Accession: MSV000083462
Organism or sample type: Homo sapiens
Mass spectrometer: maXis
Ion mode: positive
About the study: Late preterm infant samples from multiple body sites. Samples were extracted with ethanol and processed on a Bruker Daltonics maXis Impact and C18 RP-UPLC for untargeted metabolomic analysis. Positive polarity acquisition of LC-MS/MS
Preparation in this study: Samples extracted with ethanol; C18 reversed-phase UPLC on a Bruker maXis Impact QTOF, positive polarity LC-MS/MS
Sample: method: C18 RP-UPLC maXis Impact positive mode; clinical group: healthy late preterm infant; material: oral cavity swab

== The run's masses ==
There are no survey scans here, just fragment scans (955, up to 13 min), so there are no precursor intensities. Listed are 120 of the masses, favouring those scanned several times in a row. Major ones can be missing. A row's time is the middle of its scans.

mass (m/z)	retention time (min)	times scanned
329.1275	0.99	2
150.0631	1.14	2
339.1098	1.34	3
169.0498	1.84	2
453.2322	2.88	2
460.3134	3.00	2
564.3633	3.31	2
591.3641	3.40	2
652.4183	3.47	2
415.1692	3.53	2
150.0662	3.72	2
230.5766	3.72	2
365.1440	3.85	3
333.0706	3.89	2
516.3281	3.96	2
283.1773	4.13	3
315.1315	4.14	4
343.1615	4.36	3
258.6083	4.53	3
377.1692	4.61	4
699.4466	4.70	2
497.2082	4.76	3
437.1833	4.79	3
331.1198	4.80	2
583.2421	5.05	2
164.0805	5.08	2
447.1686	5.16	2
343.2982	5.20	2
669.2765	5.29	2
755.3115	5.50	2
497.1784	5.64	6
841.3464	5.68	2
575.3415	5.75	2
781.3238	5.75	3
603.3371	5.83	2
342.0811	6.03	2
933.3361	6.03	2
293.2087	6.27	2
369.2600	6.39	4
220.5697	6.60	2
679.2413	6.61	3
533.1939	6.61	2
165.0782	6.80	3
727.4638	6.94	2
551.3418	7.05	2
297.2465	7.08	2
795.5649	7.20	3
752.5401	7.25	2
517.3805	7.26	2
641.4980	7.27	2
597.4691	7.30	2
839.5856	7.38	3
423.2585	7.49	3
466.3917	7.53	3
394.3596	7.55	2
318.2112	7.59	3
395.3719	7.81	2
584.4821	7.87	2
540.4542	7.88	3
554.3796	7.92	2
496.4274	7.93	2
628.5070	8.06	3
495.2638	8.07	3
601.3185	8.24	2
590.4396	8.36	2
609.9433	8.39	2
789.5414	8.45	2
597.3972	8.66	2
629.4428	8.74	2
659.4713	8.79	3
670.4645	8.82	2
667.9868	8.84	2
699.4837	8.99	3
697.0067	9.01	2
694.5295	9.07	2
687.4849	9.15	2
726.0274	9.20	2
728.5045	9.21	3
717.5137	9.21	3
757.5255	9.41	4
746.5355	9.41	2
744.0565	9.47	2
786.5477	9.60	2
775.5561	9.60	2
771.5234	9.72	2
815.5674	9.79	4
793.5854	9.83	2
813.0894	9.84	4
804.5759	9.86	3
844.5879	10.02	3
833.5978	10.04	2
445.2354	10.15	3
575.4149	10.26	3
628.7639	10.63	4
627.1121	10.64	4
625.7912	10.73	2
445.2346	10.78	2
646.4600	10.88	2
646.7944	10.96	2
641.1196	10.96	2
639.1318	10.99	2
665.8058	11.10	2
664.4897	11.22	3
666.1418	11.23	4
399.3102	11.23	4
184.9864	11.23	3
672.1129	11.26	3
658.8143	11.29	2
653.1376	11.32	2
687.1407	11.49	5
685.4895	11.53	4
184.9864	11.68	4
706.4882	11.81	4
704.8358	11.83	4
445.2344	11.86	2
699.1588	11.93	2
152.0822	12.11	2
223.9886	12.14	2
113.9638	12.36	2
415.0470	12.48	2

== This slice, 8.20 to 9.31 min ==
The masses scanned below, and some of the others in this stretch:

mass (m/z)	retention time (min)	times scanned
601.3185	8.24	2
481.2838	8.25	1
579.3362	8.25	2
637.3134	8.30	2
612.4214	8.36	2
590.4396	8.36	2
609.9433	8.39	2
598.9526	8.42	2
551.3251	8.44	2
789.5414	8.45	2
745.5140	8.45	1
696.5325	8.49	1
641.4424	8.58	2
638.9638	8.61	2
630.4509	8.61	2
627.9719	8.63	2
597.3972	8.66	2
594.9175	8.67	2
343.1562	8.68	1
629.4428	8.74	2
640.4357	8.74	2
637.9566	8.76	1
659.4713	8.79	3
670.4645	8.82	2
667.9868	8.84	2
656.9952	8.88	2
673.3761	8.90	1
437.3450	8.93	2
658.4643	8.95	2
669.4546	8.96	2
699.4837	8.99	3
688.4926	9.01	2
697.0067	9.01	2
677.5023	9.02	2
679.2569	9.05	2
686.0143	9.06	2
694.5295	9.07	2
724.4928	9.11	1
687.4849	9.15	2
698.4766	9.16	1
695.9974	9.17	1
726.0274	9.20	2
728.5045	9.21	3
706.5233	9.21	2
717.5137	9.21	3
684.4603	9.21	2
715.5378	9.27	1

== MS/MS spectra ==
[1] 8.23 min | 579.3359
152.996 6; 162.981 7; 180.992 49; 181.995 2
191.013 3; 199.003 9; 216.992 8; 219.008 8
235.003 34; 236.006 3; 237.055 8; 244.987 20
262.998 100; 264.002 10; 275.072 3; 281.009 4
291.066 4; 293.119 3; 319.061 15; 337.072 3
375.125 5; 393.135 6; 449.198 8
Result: Ion formula probably C28H52O10P+. This scan alone may not settle the call.

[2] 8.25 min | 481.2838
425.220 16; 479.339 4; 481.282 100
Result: Ion formula probably C32H37N2O2+. This scan alone may not settle the call.
Possible structures for C32H36N2O2 [M+H]+ (probability):
  4-[4-(4-butoxyanilino)phenyl]-N-(4-butoxyphenyl)aniline, CCCCOc1ccc(Nc2ccc(-c3ccc(Nc4ccc(OCCCC)cc4)cc3)cc2)cc1 0.06
  CCCCn1c2cc3c(=O)c4c(C)cc(C)cc4n(CCCC)c3cc2c(=O)c2c(C)cc(C)cc21 0.05
  2,5,9-tributyl-12H-quinolino[2,3-b]acridine-7,14-dione, CCCCc1ccc2[nH]c3cc4c(=O)c5cc(CCCC)ccc5n(CCCC)c4cc3c(=O)c2c1 0.03
  other 0.86
Annotated peaks:
  481.282: C32H37N2O2+ (precursor)
  425.220: C28H29N2O2+

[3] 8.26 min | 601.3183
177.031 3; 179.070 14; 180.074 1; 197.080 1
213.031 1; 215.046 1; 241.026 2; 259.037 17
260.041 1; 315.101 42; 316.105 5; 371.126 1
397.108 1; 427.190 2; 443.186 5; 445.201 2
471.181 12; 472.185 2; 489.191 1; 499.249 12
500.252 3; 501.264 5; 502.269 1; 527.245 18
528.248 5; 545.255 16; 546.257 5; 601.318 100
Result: C28H51NaO10P+; most likely C28H51O10P as [M+Na]+. No structure assigned. This scan alone may not settle the call.
Annotated peaks:
  601.318: C28H51NaO10P+ (precursor)
  545.255: C24H43NaO10P+
  527.245: C24H41NaO9P+
  471.181: C20H33NaO9P+

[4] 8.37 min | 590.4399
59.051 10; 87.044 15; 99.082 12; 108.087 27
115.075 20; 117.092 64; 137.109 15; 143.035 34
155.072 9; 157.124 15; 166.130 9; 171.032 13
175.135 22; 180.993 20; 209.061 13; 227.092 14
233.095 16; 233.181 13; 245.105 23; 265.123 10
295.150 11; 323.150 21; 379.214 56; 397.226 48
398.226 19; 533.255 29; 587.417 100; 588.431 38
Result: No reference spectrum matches. Formula: undetermined. Small ions: 157.124 C9H17O2+, 137.109 C8H13N2+, 87.044 C4H7O2+, 59.051 C3H7O+.

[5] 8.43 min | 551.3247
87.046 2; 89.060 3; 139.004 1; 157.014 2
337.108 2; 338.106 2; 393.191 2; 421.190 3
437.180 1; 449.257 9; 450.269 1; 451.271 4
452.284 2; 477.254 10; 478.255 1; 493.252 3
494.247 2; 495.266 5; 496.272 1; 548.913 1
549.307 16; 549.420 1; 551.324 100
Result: C33H44FN2O4+; most likely C33H43FN2O4 as [M+H]+. No structure assigned. This scan alone may not settle the call.
Possible structures for C33H43FN2O4 [M+H]+ (probability):
  Cc1nc2c(cc(C3CCC(C)(C)CC3)n2C)c(-c2cc(F)c3c(c2C)CCCO3)c1C(OC(C)(C)C)C(=O)O 0.27
  other 0.73
Annotated peaks:
  551.324: C33H44FN2O4+ (precursor)
  495.266: C29H36FN2O4+
  493.252: C29H34FN2O4+
  477.254: C29H34FN2O3+
  421.190: C25H26FN2O3+
  393.191: C25H26FO3+

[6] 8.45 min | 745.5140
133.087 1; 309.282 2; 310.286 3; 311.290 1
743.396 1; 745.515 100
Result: Ion formula probably C38H74NaO12+. Another ion of the same compound would help confirm this.
Annotated peaks:
  745.515: C38H74NaO12+ (precursor)
  309.282: C20H37O2+
  133.087: C6H13O3+

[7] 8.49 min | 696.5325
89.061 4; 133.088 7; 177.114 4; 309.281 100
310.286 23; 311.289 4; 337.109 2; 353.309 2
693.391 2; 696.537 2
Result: [M+NH4]+ of C36H70O11; a weak lead is CCCCCCCCC=CCCCCCCCC(=O)OCCOCCOCCOCCOCCOCCOCCOCCOCCO or something close to it.
Annotated peaks:
  309.281: C20H37O2+
  177.114: C8H17O4+
  133.088: C6H13O3+

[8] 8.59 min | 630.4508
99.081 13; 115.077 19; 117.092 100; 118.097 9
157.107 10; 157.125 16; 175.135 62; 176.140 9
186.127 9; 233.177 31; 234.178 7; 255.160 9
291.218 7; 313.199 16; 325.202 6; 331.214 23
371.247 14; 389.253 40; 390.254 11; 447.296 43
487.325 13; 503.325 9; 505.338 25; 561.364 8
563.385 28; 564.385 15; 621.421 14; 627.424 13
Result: Ion formula probably C32H65NNaO9+. Another ion of the same compound would help confirm this.
Annotated peaks:
  503.325: C24H48NaO9+
  487.325: C24H48NaO8+
  331.214: C17H31O6+
  291.218: C15H31O5+
  233.177: C12H25O4+
  175.135: C9H19O3+
  157.125: C9H17O2+
  117.092: C6H13O2+
  115.077: C6H11O2+
  99.081: C6H11O+

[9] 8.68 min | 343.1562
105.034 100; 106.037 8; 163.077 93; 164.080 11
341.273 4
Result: [M+H]+ of C20H22O5; best candidate, uncertain: Di(propylene glycol) dibenzoate, CC(COCC(C)OC(=O)c1ccccc1)OC(=O)c1ccccc1. Class: Benzene and substituted derivatives.
Possible structures for C20H22O5 [M+H]+ (probability):
  Di(propylene glycol) dibenzoate, CC(COCC(C)OC(=O)c1ccccc1)OC(=O)c1ccccc1 0.61
  2-(2-benzoyloxypropoxy)propyl benzoate, CC(COC(=O)c1ccccc1)OCC(C)OC(=O)c1ccccc1 0.11
  3-(3-benzoyloxypropoxy)propyl benzoate, O=C(OCCCOCCCOC(=O)c1ccccc1)c1ccccc1 0.10
  2-(1-benzoyloxypropan-2-yloxy)propyl benzoate, CC(COC(=O)c1ccccc1)OC(C)COC(=O)c1ccccc1 0.09
  other 0.09
Annotated peaks:
  163.077: C10H11O2+
  105.034: C7H5O+

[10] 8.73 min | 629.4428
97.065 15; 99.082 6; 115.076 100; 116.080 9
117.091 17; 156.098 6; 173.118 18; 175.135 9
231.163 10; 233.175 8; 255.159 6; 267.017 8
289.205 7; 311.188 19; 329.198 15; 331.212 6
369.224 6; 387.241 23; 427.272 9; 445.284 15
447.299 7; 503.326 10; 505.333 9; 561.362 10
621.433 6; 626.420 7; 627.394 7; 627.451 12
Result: Ion formula probably C36H62NaO7+. This scan alone may not settle the call.
Annotated peaks:
  329.198: C17H29O6+
  311.188: C17H27O5+
  289.205: C15H29O5+
  233.175: C12H25O4+
  175.135: C9H19O3+
  173.118: C9H17O3+
  117.091: C6H13O2+
  115.076: C6H11O2+
  99.082: C6H11O+
  97.065: C6H9O+

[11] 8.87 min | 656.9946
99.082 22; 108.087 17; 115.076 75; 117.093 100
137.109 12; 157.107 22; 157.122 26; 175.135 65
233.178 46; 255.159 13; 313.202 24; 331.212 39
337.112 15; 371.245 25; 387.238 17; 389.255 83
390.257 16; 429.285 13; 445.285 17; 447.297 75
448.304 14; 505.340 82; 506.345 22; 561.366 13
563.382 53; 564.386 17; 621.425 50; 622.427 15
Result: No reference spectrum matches. Formula: undetermined. Small ions: 137.109 C8H13N2+, 99.082 C6H11O+.

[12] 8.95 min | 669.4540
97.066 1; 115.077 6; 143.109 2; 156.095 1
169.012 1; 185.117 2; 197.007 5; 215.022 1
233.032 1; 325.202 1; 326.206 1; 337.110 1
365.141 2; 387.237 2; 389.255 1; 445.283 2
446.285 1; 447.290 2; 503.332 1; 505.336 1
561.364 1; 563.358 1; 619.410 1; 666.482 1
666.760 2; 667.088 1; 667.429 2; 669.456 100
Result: Ion formula probably C35H67NaO8P+. Another ion of the same compound would help confirm this.

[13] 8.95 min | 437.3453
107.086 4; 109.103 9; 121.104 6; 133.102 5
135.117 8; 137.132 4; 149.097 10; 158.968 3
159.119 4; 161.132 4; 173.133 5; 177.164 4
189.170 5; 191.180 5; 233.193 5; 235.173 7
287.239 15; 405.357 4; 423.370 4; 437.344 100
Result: Ion formula C30H45O2+; adduct and structure open. This scan alone may not settle the call.
Possible structures for C30H44O2 [M+H]+ (probability):
  CC1CCC2(C)CCC3(C)C(=CC(=O)C4C5(C)C=CC(=O)C(C)(C)C5CCC43C)C2C1C (in silico) 0.08
  CC1(C)CCC2(C)CCC3(C)C(=CC(=O)C4C5(C)C=CC(=O)C(C)(C)C5CCC43C)C2C1 (in silico) 0.05
  other 0.87
Annotated peaks:
  437.344: C30H45O2+ (precursor)
  287.239: C20H31O+
  233.193: C16H25O+
  191.180: C14H23+
  177.164: C13H21+
  173.133: C13H17+
  161.132: C12H17+
  159.119: C12H15+
  149.097: C10H13O+
  137.132: C10H17+
  135.117: C10H15+
  133.102: C10H13+
  109.103: C8H13+
  107.086: C8H11+

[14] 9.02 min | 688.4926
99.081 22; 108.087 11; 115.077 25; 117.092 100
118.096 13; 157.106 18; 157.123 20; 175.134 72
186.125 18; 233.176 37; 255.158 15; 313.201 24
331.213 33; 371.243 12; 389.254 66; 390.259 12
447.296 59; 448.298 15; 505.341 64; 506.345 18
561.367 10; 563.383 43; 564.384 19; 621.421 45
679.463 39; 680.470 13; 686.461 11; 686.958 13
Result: Ion formula probably C37H70NO10+. Another ion of the same compound would help confirm this.
Annotated peaks:
  563.383: C29H55O10+
  561.367: C29H53O10+
  505.341: C26H49O9+
  447.296: C23H43O8+
  389.254: C20H37O7+
  371.243: C20H35O6+
  331.213: C17H31O6+
  313.201: C17H29O5+
  255.158: C14H23O4+
  233.176: C12H25O4+
  175.134: C9H19O3+
  157.123: C9H17O2+
  117.092: C6H13O2+
  115.077: C6H11O2+
  99.081: C6H11O+

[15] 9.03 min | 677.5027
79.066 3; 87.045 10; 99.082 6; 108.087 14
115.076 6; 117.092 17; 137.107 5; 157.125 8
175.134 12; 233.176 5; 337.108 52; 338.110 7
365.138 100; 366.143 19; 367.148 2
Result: Ion formula probably C37H70N2NaO7+. This scan alone may not settle the call.

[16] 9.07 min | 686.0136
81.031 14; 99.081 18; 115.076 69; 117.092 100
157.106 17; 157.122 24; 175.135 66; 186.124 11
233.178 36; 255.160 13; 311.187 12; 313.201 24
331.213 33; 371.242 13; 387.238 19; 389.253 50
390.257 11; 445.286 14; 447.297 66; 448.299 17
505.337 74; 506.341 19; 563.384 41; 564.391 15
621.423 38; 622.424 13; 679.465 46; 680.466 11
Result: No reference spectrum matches. Formula: undetermined.

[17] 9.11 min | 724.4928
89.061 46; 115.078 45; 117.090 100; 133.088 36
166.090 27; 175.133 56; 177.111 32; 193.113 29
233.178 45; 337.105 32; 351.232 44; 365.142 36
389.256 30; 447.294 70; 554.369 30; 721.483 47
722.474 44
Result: Ion formula probably C40H71NO8P+. The call may need more than this one scan.
Annotated peaks:
  175.133: C9H19O3+
  117.090: C6H13O2+

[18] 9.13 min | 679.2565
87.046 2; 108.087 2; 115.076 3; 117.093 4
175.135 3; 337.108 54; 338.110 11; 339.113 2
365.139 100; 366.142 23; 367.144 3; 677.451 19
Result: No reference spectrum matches. Formula candidates: C31H44NaO15+, score 0.15; C28H43N2O17+, score 0.10.

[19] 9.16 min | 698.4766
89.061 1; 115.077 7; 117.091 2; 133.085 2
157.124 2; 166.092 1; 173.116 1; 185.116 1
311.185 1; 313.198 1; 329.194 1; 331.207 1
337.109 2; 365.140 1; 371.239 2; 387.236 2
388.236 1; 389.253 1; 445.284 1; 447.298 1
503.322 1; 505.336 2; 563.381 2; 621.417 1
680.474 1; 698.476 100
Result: Tentatively the lipid PC 30:4 (C38H68NO8P, [M+H]+). This scan alone may not settle the call.
Annotated peaks:
  698.476: C38H69NO8P+ (precursor)
  680.474: C38H67NO7P+
  505.336: C26H50O7P+
  313.198: C24H25+
  311.185: C17H27O5+
  185.116: C10H17O3+
  173.116: C9H17O3+
  157.124: C9H17O2+
  117.091: C6H13O2+
  115.077: C6H11O2+

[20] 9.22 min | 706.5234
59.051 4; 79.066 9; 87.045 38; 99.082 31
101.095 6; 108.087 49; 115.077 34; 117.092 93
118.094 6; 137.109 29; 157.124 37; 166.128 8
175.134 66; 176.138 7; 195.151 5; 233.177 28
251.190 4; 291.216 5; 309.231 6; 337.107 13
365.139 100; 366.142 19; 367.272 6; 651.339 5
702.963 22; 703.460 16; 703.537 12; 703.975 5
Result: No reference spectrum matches. Formula: undetermined. Small ions: 137.109 C8H13N2+, 87.045 C4H7O2+.

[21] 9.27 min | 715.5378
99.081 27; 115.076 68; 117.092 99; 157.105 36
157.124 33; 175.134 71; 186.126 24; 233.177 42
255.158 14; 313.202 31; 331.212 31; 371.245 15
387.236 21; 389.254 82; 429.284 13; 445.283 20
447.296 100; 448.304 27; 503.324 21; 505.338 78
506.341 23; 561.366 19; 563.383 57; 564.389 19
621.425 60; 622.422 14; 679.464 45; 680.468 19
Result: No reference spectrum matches. Formula candidates: C40H75O10+, score 0.14.

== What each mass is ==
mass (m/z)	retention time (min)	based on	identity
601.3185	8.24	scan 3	probably C28H51O10P [M+Na]+
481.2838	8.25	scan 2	tentatively C32H37N2O2+
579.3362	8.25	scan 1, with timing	probably [M+H]+ of the molecule that gives 601.3185 (C28H51O10P)
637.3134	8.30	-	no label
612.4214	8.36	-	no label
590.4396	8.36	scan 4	no label
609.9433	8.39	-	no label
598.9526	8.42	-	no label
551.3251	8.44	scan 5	probably C33H43FN2O4 [M+H]+
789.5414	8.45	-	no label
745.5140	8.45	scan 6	tentatively C38H74NaO12+
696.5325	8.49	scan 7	tentatively CCCCCCCCC=CCCCCCCCC(=O)OCCOCCOCCOCCOCCOCCOCCOCCOCCO or an isomer, C36H70O11 [M+NH4]+, usually a lab contaminant
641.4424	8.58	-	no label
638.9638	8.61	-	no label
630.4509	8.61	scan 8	tentatively C32H65NNaO9+
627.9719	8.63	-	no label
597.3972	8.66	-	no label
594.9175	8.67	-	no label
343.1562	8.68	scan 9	tentatively Di(propylene glycol) dibenzoate, C20H22O5 [M+H]+, usually a lab contaminant
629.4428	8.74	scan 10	tentatively C36H62NaO7+
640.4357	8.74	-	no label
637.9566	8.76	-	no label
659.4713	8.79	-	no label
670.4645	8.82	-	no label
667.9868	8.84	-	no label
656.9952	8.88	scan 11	no label
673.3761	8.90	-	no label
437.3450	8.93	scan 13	probably C30H45O2+
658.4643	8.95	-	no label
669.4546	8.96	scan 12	tentatively C35H67NaO8P+
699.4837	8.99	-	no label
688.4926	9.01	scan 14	tentatively C37H70NO10+
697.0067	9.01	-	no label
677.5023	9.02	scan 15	tentatively C37H70N2NaO7+
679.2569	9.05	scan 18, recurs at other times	no label (perhaps background, or a peak's tail)
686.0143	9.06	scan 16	no label
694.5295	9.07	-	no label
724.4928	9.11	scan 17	tentatively C40H71NO8P+
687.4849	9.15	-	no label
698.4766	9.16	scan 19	tentatively PC 30:4, C38H68NO8P [M+H]+
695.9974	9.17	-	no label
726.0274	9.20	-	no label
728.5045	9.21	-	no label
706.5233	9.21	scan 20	no label
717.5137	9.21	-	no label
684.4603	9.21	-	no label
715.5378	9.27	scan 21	no label

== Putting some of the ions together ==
- At 8.24 min, 2 masses probably come from one molecule, C28H51O10P: 601.3185 [M+Na]+ and 579.3362 [M+H]+.